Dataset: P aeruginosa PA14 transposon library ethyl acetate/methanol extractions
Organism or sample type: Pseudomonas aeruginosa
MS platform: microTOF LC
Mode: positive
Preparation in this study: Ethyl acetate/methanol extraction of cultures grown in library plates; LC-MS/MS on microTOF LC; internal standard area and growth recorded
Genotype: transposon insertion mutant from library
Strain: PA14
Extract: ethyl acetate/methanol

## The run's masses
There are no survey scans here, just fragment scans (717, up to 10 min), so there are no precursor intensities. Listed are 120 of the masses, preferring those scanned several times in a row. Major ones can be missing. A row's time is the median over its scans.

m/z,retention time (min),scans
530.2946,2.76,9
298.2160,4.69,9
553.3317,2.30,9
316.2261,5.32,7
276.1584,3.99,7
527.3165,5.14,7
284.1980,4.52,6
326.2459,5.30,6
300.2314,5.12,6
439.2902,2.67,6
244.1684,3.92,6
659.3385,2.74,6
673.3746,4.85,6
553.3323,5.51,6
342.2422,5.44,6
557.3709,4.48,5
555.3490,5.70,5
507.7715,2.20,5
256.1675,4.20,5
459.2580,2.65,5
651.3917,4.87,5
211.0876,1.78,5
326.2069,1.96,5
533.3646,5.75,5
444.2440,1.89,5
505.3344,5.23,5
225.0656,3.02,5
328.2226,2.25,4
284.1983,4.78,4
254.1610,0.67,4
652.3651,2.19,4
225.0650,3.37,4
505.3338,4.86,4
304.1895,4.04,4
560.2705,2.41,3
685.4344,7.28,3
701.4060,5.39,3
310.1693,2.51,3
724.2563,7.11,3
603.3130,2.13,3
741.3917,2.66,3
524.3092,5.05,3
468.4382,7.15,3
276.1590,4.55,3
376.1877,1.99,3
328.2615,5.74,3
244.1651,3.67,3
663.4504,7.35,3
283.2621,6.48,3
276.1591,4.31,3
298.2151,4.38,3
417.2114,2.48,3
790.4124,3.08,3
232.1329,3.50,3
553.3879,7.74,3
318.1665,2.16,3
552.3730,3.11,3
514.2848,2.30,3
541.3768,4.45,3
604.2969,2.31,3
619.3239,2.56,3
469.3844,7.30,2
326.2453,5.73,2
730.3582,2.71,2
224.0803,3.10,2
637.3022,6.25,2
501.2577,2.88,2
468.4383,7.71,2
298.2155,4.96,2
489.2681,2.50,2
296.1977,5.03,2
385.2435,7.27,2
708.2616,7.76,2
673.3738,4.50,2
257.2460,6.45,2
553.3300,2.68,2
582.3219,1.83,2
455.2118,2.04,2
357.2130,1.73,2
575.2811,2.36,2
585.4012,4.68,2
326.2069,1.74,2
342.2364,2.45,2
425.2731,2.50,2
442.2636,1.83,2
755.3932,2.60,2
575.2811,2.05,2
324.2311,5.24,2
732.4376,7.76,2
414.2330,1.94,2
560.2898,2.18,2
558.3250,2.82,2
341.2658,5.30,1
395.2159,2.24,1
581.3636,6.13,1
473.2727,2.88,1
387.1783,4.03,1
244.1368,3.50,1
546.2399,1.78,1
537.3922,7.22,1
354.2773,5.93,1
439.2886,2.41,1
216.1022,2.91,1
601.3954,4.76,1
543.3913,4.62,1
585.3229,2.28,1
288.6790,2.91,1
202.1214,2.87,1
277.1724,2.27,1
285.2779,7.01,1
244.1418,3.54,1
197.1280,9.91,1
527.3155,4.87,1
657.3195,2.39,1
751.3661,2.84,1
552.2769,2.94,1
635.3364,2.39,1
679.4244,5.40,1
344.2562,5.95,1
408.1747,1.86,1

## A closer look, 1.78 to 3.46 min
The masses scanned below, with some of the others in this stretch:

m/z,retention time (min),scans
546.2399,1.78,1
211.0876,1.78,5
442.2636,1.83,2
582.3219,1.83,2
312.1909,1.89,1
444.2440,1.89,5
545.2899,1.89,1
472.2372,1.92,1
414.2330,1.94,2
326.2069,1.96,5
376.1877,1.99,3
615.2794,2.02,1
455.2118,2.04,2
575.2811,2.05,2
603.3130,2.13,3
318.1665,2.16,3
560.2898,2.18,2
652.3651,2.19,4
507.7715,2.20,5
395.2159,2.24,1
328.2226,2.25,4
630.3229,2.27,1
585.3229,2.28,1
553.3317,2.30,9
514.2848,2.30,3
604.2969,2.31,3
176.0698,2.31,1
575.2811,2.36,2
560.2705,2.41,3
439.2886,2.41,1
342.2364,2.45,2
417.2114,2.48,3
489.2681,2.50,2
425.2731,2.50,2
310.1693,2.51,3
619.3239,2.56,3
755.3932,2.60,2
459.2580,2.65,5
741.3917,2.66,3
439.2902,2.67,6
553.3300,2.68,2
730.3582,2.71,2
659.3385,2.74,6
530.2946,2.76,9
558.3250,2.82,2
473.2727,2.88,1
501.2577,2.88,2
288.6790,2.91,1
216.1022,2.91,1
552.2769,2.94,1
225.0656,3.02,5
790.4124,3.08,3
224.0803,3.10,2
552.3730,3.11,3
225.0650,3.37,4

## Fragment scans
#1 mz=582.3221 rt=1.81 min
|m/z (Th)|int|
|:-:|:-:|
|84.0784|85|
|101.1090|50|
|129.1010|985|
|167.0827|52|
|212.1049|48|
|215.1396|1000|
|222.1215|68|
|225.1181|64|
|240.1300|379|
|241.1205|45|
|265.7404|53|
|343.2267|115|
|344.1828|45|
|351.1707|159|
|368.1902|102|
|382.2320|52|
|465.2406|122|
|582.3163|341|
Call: Likely formula C26H43N7O8 ([M+H]+, ion C26H44N7O8+). Estimated probability 0.91. Class: Polypeptides.
Assigned peaks:
101.1090 = C5H13N2+
167.0827 = C8H11N2O2+
215.1396 = C10H19N2O3+
225.1181 = C6H17N4O5+
240.1300 = C6H18N5O5+
465.2406 = C21H33N6O6+

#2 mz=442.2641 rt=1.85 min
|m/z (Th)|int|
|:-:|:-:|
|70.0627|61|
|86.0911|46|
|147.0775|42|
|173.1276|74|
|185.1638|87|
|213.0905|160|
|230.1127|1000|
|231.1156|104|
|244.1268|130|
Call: Likely formula C20H35N5O6 ([M+H]+, ion C20H36N5O6+). Estimated probability 0.93.
Possible structures for C20H35N5O6 [M+H]+ (probability):
CCC(C)C(N)C(=O)NC(C(=O)N1CCCC1C(=O)NC(CC(N)=O)C(=O)O)C(C)C (in silico) 0.08
CC(C)CC(N)C(=O)NC(C(=O)N1CCCC1C(=O)NC(CC(N)=O)C(=O)O)C(C)C (in silico) 0.04
none of these 0.88
Assigned peaks:
147.0775 = C5H11N2O3+
173.1276 = C8H17N2O2+
185.1638 = C10H21N2O+
213.0905 = C14H13O2+
230.1127 = C9H16N3O4+

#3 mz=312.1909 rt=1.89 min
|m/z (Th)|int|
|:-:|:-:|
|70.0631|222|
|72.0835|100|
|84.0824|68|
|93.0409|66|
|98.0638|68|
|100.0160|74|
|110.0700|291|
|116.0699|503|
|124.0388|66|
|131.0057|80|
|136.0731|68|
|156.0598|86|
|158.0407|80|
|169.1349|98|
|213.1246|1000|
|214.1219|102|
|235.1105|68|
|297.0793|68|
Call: Val-pro-pro, CC(C)C(N)C(=O)N1CCCC1C(=O)N1CCCC1C(=O)O or a close isomer (C15H25N3O4, [M+H]+). Estimated probability 0.91. Class: Polypeptides.
Assigned peaks:
84.0824 = C5H10N+
110.0700 = C5H8N3+
116.0699 = C5H10NO2+
124.0388 = C6H6NO2+
169.1349 = C9H17N2O+
213.1246 = C10H17N2O3+ (loss of C5H9NO)
214.1219 = C14H16NO+

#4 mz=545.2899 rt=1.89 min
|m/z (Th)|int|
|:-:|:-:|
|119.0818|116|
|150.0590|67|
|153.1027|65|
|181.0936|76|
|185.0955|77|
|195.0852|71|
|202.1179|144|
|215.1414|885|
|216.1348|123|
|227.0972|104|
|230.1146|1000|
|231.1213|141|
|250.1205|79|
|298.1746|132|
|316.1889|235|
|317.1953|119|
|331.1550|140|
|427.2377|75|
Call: Likely formula C23H40N6O9 ([M+H]+, ion C23H41N6O9+). Estimated probability 0.91. Class: Carboxylic acids and derivatives.
Possible structures for C23H40N6O9 [M+H]+ (probability):
CC(C)C(NC(=O)C1CCCN1C(=O)C(NC(=O)C(CCC(N)=O)NC(=O)C(N)C(C)O)C(C)O)C(=O)O (in silico) 0.22
none of these 0.78
Assigned peaks:
119.0818 = C4H11N2O2+
153.1027 = C8H13N2O+
181.0936 = C4H13N4O4+
185.0955 = C13H13O+
202.1179 = C8H16N3O3+
216.1348 = C9H18N3O3+
227.0972 = C5H15N4O6+
230.1146 = C9H16N3O4+
331.1550 = C8H23N6O8+
427.2377 = C16H35N4O9+

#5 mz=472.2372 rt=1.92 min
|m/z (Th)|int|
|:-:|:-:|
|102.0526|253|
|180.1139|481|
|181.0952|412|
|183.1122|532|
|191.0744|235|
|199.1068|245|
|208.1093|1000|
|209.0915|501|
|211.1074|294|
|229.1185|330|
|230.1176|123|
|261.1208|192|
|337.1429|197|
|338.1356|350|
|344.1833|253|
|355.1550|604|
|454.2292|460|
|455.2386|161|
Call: Likely formula C20H33N5O8 ([M+H]+, ion C20H34N5O8+). Estimated probability 0.95.
Possible structures for C20H33N5O8 [M+H]+ (probability):
CC(C)C(NC(=O)C(CCC(=O)O)NC(=O)C1CCCN1C(=O)C(N)CCC(N)=O)C(=O)O (in silico) 0.12
none of these 0.88
Assigned peaks:
180.1139 = C9H14N3O+
183.1122 = C9H15N2O2+
199.1068 = C9H15N2O3+
208.1093 = C10H14N3O2+
209.0915 = C10H13N2O3+
211.1074 = C10H15N2O3+
229.1185 = C10H17N2O4+
230.1176 = C14H16NO2+
338.1356 = C15H20N3O6+
344.1833 = C15H26N3O6+
454.2292 = C20H32N5O7+ (loss of H2O)

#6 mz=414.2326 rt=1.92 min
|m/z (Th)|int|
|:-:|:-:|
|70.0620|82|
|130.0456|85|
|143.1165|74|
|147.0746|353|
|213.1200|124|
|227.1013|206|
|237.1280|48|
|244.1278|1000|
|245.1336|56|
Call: Likely formula C18H31N5O6 ([M+H]+, ion C18H32N5O6+). Estimated probability 0.95. Class: Polypeptides.
Possible structures for C18H31N5O6 [M+H]+ (probability):
CCC(C)C(NC(=O)CN)C(=O)N1CCCC1C(=O)NC(CCC(N)=O)C(=O)O (in silico) 0.11
CC(C)CC(NC(=O)CN)C(=O)N1CCCC1C(=O)NC(CCC(N)=O)C(=O)O (in silico) 0.05
none of these 0.84
Assigned peaks:
213.1200 = C5H17N4O5+
227.1013 = C10H15N2O4+

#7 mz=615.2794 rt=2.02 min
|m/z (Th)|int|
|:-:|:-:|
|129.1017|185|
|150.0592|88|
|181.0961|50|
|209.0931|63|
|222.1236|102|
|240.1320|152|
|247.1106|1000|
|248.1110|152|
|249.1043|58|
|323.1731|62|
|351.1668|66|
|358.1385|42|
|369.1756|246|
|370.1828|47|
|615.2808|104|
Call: Likely formula C26H42N6O9S ([M+H]+, ion C26H43N6O9S+). Estimated probability 0.91. Class: Polypeptides.
Possible structures for C26H42N6O9S [M+H]+ (probability):
CSCCC(NC(=O)C1CCCN1C(=O)C(CCC(=O)O)NC(=O)C(CCCCN)NC(=O)C1CCC(=O)N1)C(=O)O (in silico) 0.21
none of these 0.79
Assigned peaks:
129.1017 = C6H13N2O+
150.0592 = C5H12NO2S+
181.0961 = C9H13N2O2+
222.1236 = C11H16N3O2+
615.2808 = precursor

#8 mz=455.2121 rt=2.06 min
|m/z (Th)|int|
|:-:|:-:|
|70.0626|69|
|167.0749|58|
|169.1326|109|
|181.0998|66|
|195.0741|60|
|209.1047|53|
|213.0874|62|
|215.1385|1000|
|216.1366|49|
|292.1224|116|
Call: Likely formula C20H30N4O8 ([M+H]+, ion C20H31N4O8+). Estimated probability 0.93. Class: Polypeptides.
Possible structures for C20H30N4O8 [M+H]+ (probability):
CC(C)C(NC(=O)C1CCCN1C(=O)C(CCC(=O)O)NC(=O)C1CCC(=O)N1)C(=O)O (in silico) 0.22
none of these 0.78
Assigned peaks:
169.1326 = C9H17N2O+
181.0998 = C14H13+
213.0874 = C9H13N2O4+
215.1385 = C10H19N2O3+

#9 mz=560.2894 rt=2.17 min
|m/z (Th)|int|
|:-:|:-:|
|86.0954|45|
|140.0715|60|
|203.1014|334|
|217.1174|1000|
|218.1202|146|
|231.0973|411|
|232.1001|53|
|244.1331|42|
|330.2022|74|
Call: Likely formula C24H41N5O10 ([M+H]+, ion C24H42N5O10+). Estimated probability 0.97. Class: Polypeptides.
Possible structures for C24H41N5O10 [M+H]+ (probability):
CCC(C)C(NC(=O)C(CCC(=O)O)NC(=O)C(N)C(C)O)C(=O)N1CCCC1C(=O)NC(C(=O)O)C(C)O (in silico) 0.12
CC(C)CC(NC(=O)C(CCC(=O)O)NC(=O)C(N)C(C)O)C(=O)N1CCCC1C(=O)NC(C(=O)O)C(C)O (in silico) 0.07
none of these 0.81
Assigned peaks:
86.0954 = C5H12N+
140.0715 = C7H10NO2+
203.1014 = C8H15N2O4+
217.1174 = C9H17N2O4+
231.0973 = C9H15N2O5+
244.1331 = C15H18NO2+
330.2022 = C15H28N3O5+

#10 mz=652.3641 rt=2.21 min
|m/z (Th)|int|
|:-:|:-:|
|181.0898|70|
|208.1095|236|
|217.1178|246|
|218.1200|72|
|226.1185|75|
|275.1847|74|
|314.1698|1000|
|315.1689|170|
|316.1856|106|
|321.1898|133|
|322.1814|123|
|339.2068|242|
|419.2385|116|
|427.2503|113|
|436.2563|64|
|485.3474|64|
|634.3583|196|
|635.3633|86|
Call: Likely formula C30H49N7O9 ([M+H]+, ion C30H50N7O9+). Estimated probability 0.94. Class: Polypeptides.
Possible structures for C30H49N7O9 [M+H]+ (probability):
CC(C)CC(NC(=O)C1CCCN1C(=O)C(N)CCC(N)=O)C(=O)N1CCCC1C(=O)N1CCCC1C(=O)NC(C(=O)O)C(C)O (in silico) 0.08
CCC(C)C(NC(=O)C1CCCN1C(=O)C(N)CCC(N)=O)C(=O)N1CCCC1C(=O)N1CCCC1C(=O)NC(C(=O)O)C(C)O (in silico) 0.04
none of these 0.88
Assigned peaks:
226.1185 = C10H16N3O3+
634.3583 = C30H48N7O8+ (loss of H2O)

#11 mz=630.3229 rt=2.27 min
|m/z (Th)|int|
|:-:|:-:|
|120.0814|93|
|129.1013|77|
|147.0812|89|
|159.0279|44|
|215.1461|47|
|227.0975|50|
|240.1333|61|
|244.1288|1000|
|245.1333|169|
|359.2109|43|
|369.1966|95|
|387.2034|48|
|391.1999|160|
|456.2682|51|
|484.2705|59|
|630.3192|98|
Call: Likely formula C30H43N7O8 ([M+H]+, ion C30H44N7O8+). Estimated probability 0.93. Class: Polypeptides.
Possible structures for C30H43N7O8 [M+H]+ (probability):
NCCCCC(NC(=O)C1CCC(=O)N1)C(=O)NC(Cc1ccccc1)C(=O)N1CCCC1C(=O)NC(CCC(N)=O)C(=O)O (in silico) 0.23
none of these 0.77
Assigned peaks:
120.0814 = C8H10N+
129.1013 = C6H13N2O+
147.0812 = C10H11O+
227.0975 = C5H15N4O6+
240.1333 = C11H18N3O3+
369.1966 = C13H29N4O8+
630.3192 = precursor

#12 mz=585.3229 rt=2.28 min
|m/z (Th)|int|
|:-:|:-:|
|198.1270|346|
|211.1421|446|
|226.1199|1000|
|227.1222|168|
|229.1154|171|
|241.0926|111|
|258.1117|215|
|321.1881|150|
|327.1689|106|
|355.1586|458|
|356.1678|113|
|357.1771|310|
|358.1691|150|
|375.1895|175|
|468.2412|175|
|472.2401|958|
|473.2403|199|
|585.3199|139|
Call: Likely formula C26H44N6O9 ([M+H]+, ion C26H45N6O9+). Estimated probability 0.95.
Possible structures for C26H44N6O9 [M+H]+ (probability):
CC(C)CC(N)C(=O)N1CCCC1C(=O)NC(CCC(N)=O)C(=O)NC(CCC(=O)O)C(=O)NC(C(=O)O)C(C)C (in silico) 0.11
CCC(C)C(N)C(=O)N1CCCC1C(=O)NC(CCC(N)=O)C(=O)NC(CCC(=O)O)C(=O)NC(C(=O)O)C(C)C (in silico) 0.06
none of these 0.83
Assigned peaks:
198.1270 = C14H16N+
229.1154 = C5H17N4O6+
258.1117 = C15H16NO3+
327.1689 = C14H23N4O5+
357.1771 = C15H25N4O6+
468.2412 = C21H34N5O7+
585.3199 = precursor

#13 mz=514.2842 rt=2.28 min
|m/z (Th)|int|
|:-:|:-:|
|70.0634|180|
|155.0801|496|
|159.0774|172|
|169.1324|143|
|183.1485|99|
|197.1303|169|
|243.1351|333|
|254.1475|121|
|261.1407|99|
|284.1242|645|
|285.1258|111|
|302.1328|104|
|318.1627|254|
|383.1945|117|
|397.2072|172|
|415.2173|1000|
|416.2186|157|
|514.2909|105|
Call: Likely formula C23H39N5O8 ([M+H]+, ion C23H40N5O8+). Estimated probability 0.94.
Possible structures for C23H39N5O8 [M+H]+ (probability):
CC(C)CC(NC(=O)C(CCC(=O)O)NC(=O)CNC(=O)C1CCCN1C(=O)C(N)C(C)C)C(=O)O (in silico) 0.07
CCC(C)C(NC(=O)C(CCC(=O)O)NC(=O)CNC(=O)C1CCCN1C(=O)C(N)C(C)C)C(=O)O (in silico) 0.04
none of these 0.89
Assigned peaks:
70.0634 = C4H8N+
159.0774 = C6H11N2O3+
169.1324 = C9H17N2O+
183.1485 = C10H19N2O+
261.1407 = C18H17N2+
284.1242 = C12H18N3O5+
397.2072 = C18H29N4O6+
415.2173 = C18H31N4O7+ (loss of C5H9NO)
514.2909 = precursor

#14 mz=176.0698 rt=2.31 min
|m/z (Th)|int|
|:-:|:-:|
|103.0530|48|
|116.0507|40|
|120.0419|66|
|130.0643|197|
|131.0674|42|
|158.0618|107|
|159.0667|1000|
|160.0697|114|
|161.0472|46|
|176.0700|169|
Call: Likely formula C10H9NO2 ([M+H]+, ion C10H10NO2+). Estimated probability 0.97. Class: Quinolines and derivatives.
Possible structures for C10H9NO2 [M+H]+ (probability):
1-hydroxy-2-methylquinolin-4-one, Cc1cc(=O)c2ccccc2n1O 0.46
none of these 0.54
Assigned peaks:
103.0530 = C8H7+ (loss of C2H3NO2)
116.0507 = C8H6N+ (loss of C2H4O2)
130.0643 = C9H8N+ (loss of CH2O2)
158.0618 = C10H8NO+ (loss of H2O)
176.0700 = precursor

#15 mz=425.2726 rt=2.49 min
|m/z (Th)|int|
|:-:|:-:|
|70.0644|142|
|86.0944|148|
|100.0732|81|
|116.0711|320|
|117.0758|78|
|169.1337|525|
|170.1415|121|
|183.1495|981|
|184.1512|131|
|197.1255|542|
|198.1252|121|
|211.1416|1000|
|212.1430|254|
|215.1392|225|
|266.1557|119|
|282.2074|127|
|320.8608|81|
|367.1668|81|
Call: Likely formula C21H36N4O5 ([M+H]+, ion C21H37N4O5+). Estimated probability 0.91.
Possible structures for C21H36N4O5 [M+H]+ (probability):
CC(C)CC(N)C(=O)N1CCCC1C(=O)NC(C(=O)N1CCCC1C(=O)O)C(C)C (in silico) 0.14
CCC(C)C(N)C(=O)N1CCCC1C(=O)NC(C(=O)N1CCCC1C(=O)O)C(C)C (in silico) 0.04
none of these 0.82
Assigned peaks:
70.0644 = C4H8N+
116.0711 = C5H10NO2+
169.1337 = C9H17N2O+
183.1495 = C10H19N2O+
197.1255 = C5H17N4O4+
215.1392 = C10H19N2O3+
266.1557 = C18H20NO+
282.2074 = C16H28NO3+

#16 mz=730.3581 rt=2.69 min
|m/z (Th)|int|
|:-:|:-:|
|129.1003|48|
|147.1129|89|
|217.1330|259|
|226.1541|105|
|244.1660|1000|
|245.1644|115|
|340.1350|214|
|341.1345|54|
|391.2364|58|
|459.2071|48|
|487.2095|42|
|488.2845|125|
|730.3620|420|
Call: Likely formula C35H51N7O8S ([M+H]+, ion C35H52N7O8S+). Estimated probability 0.95.
Possible structures for C35H51N7O8S [M+H]+ (probability):
CSCCC(NC(=O)C1CCC(=O)N1)C(=O)N1CCCC1C(=O)NC(Cc1ccccc1)C(=O)N1CCCC1C(=O)NC(CCCCN)C(=O)O (in silico) 0.23
none of these 0.77
Assigned peaks:
147.1129 = C6H15N2O2+
217.1330 = C13H17N2O+
226.1541 = C11H20N3O2+
244.1660 = C11H22N3O3+
245.1644 = C15H21N2O+
730.3620 = precursor

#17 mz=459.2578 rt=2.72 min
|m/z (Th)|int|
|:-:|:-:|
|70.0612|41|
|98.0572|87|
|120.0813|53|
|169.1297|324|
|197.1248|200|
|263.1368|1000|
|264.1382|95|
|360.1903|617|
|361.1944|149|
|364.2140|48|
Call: Likely formula C24H34N4O5 ([M+H]+, ion C24H35N4O5+). Estimated probability 0.96. Class: Polypeptides.
Possible structures for C24H34N4O5 [M+H]+ (probability):
CC(C)C(N)C(=O)N1CCCC1C(=O)N1CCCC1C(=O)NC(Cc1ccccc1)C(=O)O (in silico) 0.23
none of these 0.77
Assigned peaks:
120.0813 = C8H10N+
197.1248 = C5H17N4O4+
360.1903 = C19H26N3O4+ (loss of C5H9NO)
364.2140 = C20H30NO5+ (loss of C4H5N3)

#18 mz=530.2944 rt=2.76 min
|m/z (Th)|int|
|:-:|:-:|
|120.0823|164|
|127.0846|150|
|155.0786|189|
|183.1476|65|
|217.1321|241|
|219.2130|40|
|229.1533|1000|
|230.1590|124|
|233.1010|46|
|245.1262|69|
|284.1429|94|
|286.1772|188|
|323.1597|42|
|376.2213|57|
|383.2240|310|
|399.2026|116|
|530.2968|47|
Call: Likely formula C27H39N5O6 ([M+H]+, ion C27H40N5O6+). Estimated probability 0.95. Class: Polypeptides.
Assigned peaks:
120.0823 = C8H10N+
219.2130 = C16H27+
229.1533 = C11H21N2O3+
284.1429 = C21H18N+
323.1597 = C16H23N2O5+
530.2968 = precursor

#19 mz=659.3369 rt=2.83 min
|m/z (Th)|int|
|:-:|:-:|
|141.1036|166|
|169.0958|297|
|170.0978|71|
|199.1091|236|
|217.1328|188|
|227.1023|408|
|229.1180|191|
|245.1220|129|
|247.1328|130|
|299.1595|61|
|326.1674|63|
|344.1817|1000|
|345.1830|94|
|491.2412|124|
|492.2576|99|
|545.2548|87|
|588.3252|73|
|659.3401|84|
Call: Likely formula C32H46N6O9 ([M+H]+, ion C32H47N6O9+). Estimated probability 0.94. Class: Carboxylic acids and derivatives.
Possible structures for C32H46N6O9 [M+H]+ (probability):
CC(N)C(=O)N1CCCC1C(=O)NC(Cc1ccccc1)C(=O)N1CCCC1C(=O)NC(CCC(=O)O)C(=O)NC(C(=O)O)C(C)C (in silico) 0.23
none of these 0.77
Assigned peaks:
141.1036 = C7H13N2O+
199.1091 = C9H15N2O3+
217.1328 = C13H17N2O+
588.3252 = C31H46N3O8+ (loss of CHN3O)
659.3401 = precursor

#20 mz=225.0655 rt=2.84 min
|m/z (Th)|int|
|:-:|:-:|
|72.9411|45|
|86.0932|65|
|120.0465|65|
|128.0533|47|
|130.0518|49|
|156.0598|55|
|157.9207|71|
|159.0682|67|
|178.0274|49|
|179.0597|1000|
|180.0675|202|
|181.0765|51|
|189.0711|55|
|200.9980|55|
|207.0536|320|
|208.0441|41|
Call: Best structure, with high confidence: phenazine-1-carboxylic acid, O=C(O)c1cccc2nc3ccccc3nc12 (C13H8N2O2, [M+H]+). Estimated probability 0.91. Class: Diazanaphthalenes.
Possible structures for C13H8N2O2 [M+H]+ (probability):
phenazine-1-carboxylic acid, O=C(O)c1cccc2nc3ccccc3nc12 0.91
none of these 0.09
Assigned peaks:
179.0597 = C12H7N2+ (loss of CH2O2)
181.0765 = C12H9N2+ (loss of CO2)
207.0536 = C13H7N2O+ (loss of H2O)

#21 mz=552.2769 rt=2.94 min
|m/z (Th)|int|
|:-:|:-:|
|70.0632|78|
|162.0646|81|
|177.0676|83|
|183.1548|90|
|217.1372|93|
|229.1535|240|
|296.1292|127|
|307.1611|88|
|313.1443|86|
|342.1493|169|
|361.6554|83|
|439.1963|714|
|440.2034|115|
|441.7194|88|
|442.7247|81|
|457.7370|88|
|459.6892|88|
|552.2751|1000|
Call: Likely formula C27H39N5O6 ([M+Na]+, ion C27H39N5NaO6+). Estimated probability 0.90. Class: Polypeptides. Another ion of the same compound would help confirm this.
Assigned peaks:
342.1493 = C21H21NNaO2+
552.2751 = precursor

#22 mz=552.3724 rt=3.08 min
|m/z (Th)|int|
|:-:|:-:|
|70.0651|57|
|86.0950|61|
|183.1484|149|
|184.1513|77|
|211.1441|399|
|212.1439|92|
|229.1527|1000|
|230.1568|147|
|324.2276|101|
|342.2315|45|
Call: Likely formula C28H49N5O6 ([M+H]+, ion C28H50N5O6+). Estimated probability 0.92.
Possible structures for C28H49N5O6 [M+H]+ (probability):
CC(C)CC(N)C(=O)N1CCCC1C(=O)NC(CC(C)C)C(=O)N1CCCC1C(=O)NC(CC(C)C)C(=O)O 0.33
CCC(C)C(N)C(=O)N1CCCC1C(=O)NC(C(=O)N1CCCC1C(=O)NC(C(=O)O)C(C)CC)C(C)CC (in silico) 0.10
none of these 0.57
Assigned peaks:
70.0651 = C4H8N+
86.0950 = C5H12N+
183.1484 = C10H19N2O+
211.1441 = C11H19N2O2+
212.1439 = C15H18N+
229.1527 = C11H21N2O3+

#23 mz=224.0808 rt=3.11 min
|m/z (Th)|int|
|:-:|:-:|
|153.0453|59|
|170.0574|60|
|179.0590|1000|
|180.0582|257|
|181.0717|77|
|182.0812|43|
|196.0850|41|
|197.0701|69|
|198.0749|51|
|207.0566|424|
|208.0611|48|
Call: Best structure, with high confidence: phenazine-1-carboxamide, NC(=O)c1cccc2nc3ccccc3nc12 (C13H9N3O, [M+H]+). Estimated probability 0.93. Class: Diazanaphthalenes.
Possible structures for C13H9N3O [M+H]+ (probability):
phenazine-1-carboxamide, NC(=O)c1cccc2nc3ccccc3nc12 0.93
none of these 0.07
Assigned peaks:
179.0590 = C12H7N2+ (loss of CH3NO)
196.0850 = C12H10N3+ (loss of CO)
197.0701 = C12H9N2O+ (loss of HCN)
207.0566 = C13H7N2O+ (loss of NH3)

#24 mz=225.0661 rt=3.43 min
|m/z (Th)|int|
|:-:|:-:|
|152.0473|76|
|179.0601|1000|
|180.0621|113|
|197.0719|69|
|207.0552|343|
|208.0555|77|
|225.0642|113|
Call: Best structure, with high confidence: phenazine-1-carboxylic acid, O=C(O)c1cccc2nc3ccccc3nc12 (C13H8N2O2, [M+H]+). Estimated probability 0.96. Class: Diazanaphthalenes.
Possible structures for C13H8N2O2 [M+H]+ (probability):
phenazine-1-carboxylic acid, O=C(O)c1cccc2nc3ccccc3nc12 0.96
none of these 0.04
Assigned peaks:
179.0601 = C12H7N2+ (loss of CH2O2)
197.0719 = C12H9N2O+ (loss of CO)
207.0552 = C13H7N2O+ (loss of H2O)
225.0642 = precursor

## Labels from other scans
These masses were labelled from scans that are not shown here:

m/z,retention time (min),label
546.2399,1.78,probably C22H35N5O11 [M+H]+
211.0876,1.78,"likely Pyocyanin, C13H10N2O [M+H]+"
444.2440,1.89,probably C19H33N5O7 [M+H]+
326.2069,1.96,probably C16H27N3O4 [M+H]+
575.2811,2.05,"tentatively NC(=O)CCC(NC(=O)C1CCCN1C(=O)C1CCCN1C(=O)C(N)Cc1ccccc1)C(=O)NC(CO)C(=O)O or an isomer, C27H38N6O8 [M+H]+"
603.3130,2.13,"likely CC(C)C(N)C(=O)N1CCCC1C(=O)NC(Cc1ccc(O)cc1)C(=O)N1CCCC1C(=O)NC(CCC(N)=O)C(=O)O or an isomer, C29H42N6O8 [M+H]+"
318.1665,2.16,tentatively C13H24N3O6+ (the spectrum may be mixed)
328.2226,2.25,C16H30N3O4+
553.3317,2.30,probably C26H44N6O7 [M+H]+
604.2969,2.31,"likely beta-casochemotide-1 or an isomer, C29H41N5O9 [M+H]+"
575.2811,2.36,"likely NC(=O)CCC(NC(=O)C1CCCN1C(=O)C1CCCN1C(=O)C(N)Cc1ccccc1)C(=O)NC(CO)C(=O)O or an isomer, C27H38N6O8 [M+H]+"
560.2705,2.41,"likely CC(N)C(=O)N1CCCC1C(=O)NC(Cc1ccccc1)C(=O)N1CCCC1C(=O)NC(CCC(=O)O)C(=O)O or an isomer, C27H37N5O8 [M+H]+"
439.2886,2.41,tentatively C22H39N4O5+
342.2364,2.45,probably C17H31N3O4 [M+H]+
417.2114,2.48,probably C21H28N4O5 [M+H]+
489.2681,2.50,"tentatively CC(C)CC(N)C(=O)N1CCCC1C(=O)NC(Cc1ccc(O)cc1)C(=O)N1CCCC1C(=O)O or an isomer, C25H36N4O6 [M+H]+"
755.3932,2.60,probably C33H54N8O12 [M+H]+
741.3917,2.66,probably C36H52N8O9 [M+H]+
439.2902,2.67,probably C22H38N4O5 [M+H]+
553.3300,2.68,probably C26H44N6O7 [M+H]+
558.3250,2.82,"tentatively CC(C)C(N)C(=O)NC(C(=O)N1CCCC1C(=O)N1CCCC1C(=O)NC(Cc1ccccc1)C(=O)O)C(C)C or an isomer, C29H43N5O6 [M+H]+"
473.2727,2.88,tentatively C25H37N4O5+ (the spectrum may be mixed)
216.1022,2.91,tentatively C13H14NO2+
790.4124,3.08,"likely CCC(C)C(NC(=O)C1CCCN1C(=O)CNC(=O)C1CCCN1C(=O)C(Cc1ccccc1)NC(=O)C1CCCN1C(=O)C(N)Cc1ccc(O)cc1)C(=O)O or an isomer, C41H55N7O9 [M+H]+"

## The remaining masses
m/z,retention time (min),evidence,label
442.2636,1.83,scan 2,probably C20H35N5O6 [M+H]+
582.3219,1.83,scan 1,probably C26H43N7O8 [M+H]+
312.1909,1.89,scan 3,"Val-pro-pro or an isomer, C15H25N3O4 [M+H]+"
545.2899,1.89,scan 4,probably C23H40N6O9 [M+H]+
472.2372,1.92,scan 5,probably C20H33N5O8 [M+H]+
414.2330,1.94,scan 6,probably C18H31N5O6 [M+H]+
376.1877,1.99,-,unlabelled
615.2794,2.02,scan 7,probably C26H42N6O9S [M+H]+
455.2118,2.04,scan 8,probably C20H30N4O8 [M+H]+
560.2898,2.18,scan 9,probably C24H41N5O10 [M+H]+
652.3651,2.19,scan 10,probably C30H49N7O9 [M+H]+
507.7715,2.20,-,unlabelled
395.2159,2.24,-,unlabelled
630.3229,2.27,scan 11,probably C30H43N7O8 [M+H]+
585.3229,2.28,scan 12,probably C26H44N6O9 [M+H]+
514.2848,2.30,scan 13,probably C23H39N5O8 [M+H]+
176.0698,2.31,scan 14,probably C10H9NO2 [M+H]+
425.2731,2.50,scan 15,probably C21H36N4O5 [M+H]+
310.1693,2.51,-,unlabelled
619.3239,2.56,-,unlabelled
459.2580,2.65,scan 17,probably C24H34N4O5 [M+H]+
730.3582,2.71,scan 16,probably C35H51N7O8S [M+H]+
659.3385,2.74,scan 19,probably C32H46N6O9 [M+H]+
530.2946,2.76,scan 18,probably C27H39N5O6 [M+H]+
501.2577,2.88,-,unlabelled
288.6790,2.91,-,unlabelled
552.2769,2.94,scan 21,probably C27H39N5O6 [M+Na]+
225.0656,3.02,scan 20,"phenazine-1-carboxylic acid, C13H8N2O2 [M+H]+"
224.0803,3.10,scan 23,"phenazine-1-carboxamide, C13H9N3O [M+H]+"
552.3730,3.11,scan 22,probably C28H49N5O6 [M+H]+
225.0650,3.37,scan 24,"phenazine-1-carboxylic acid, C13H8N2O2 [M+H]+"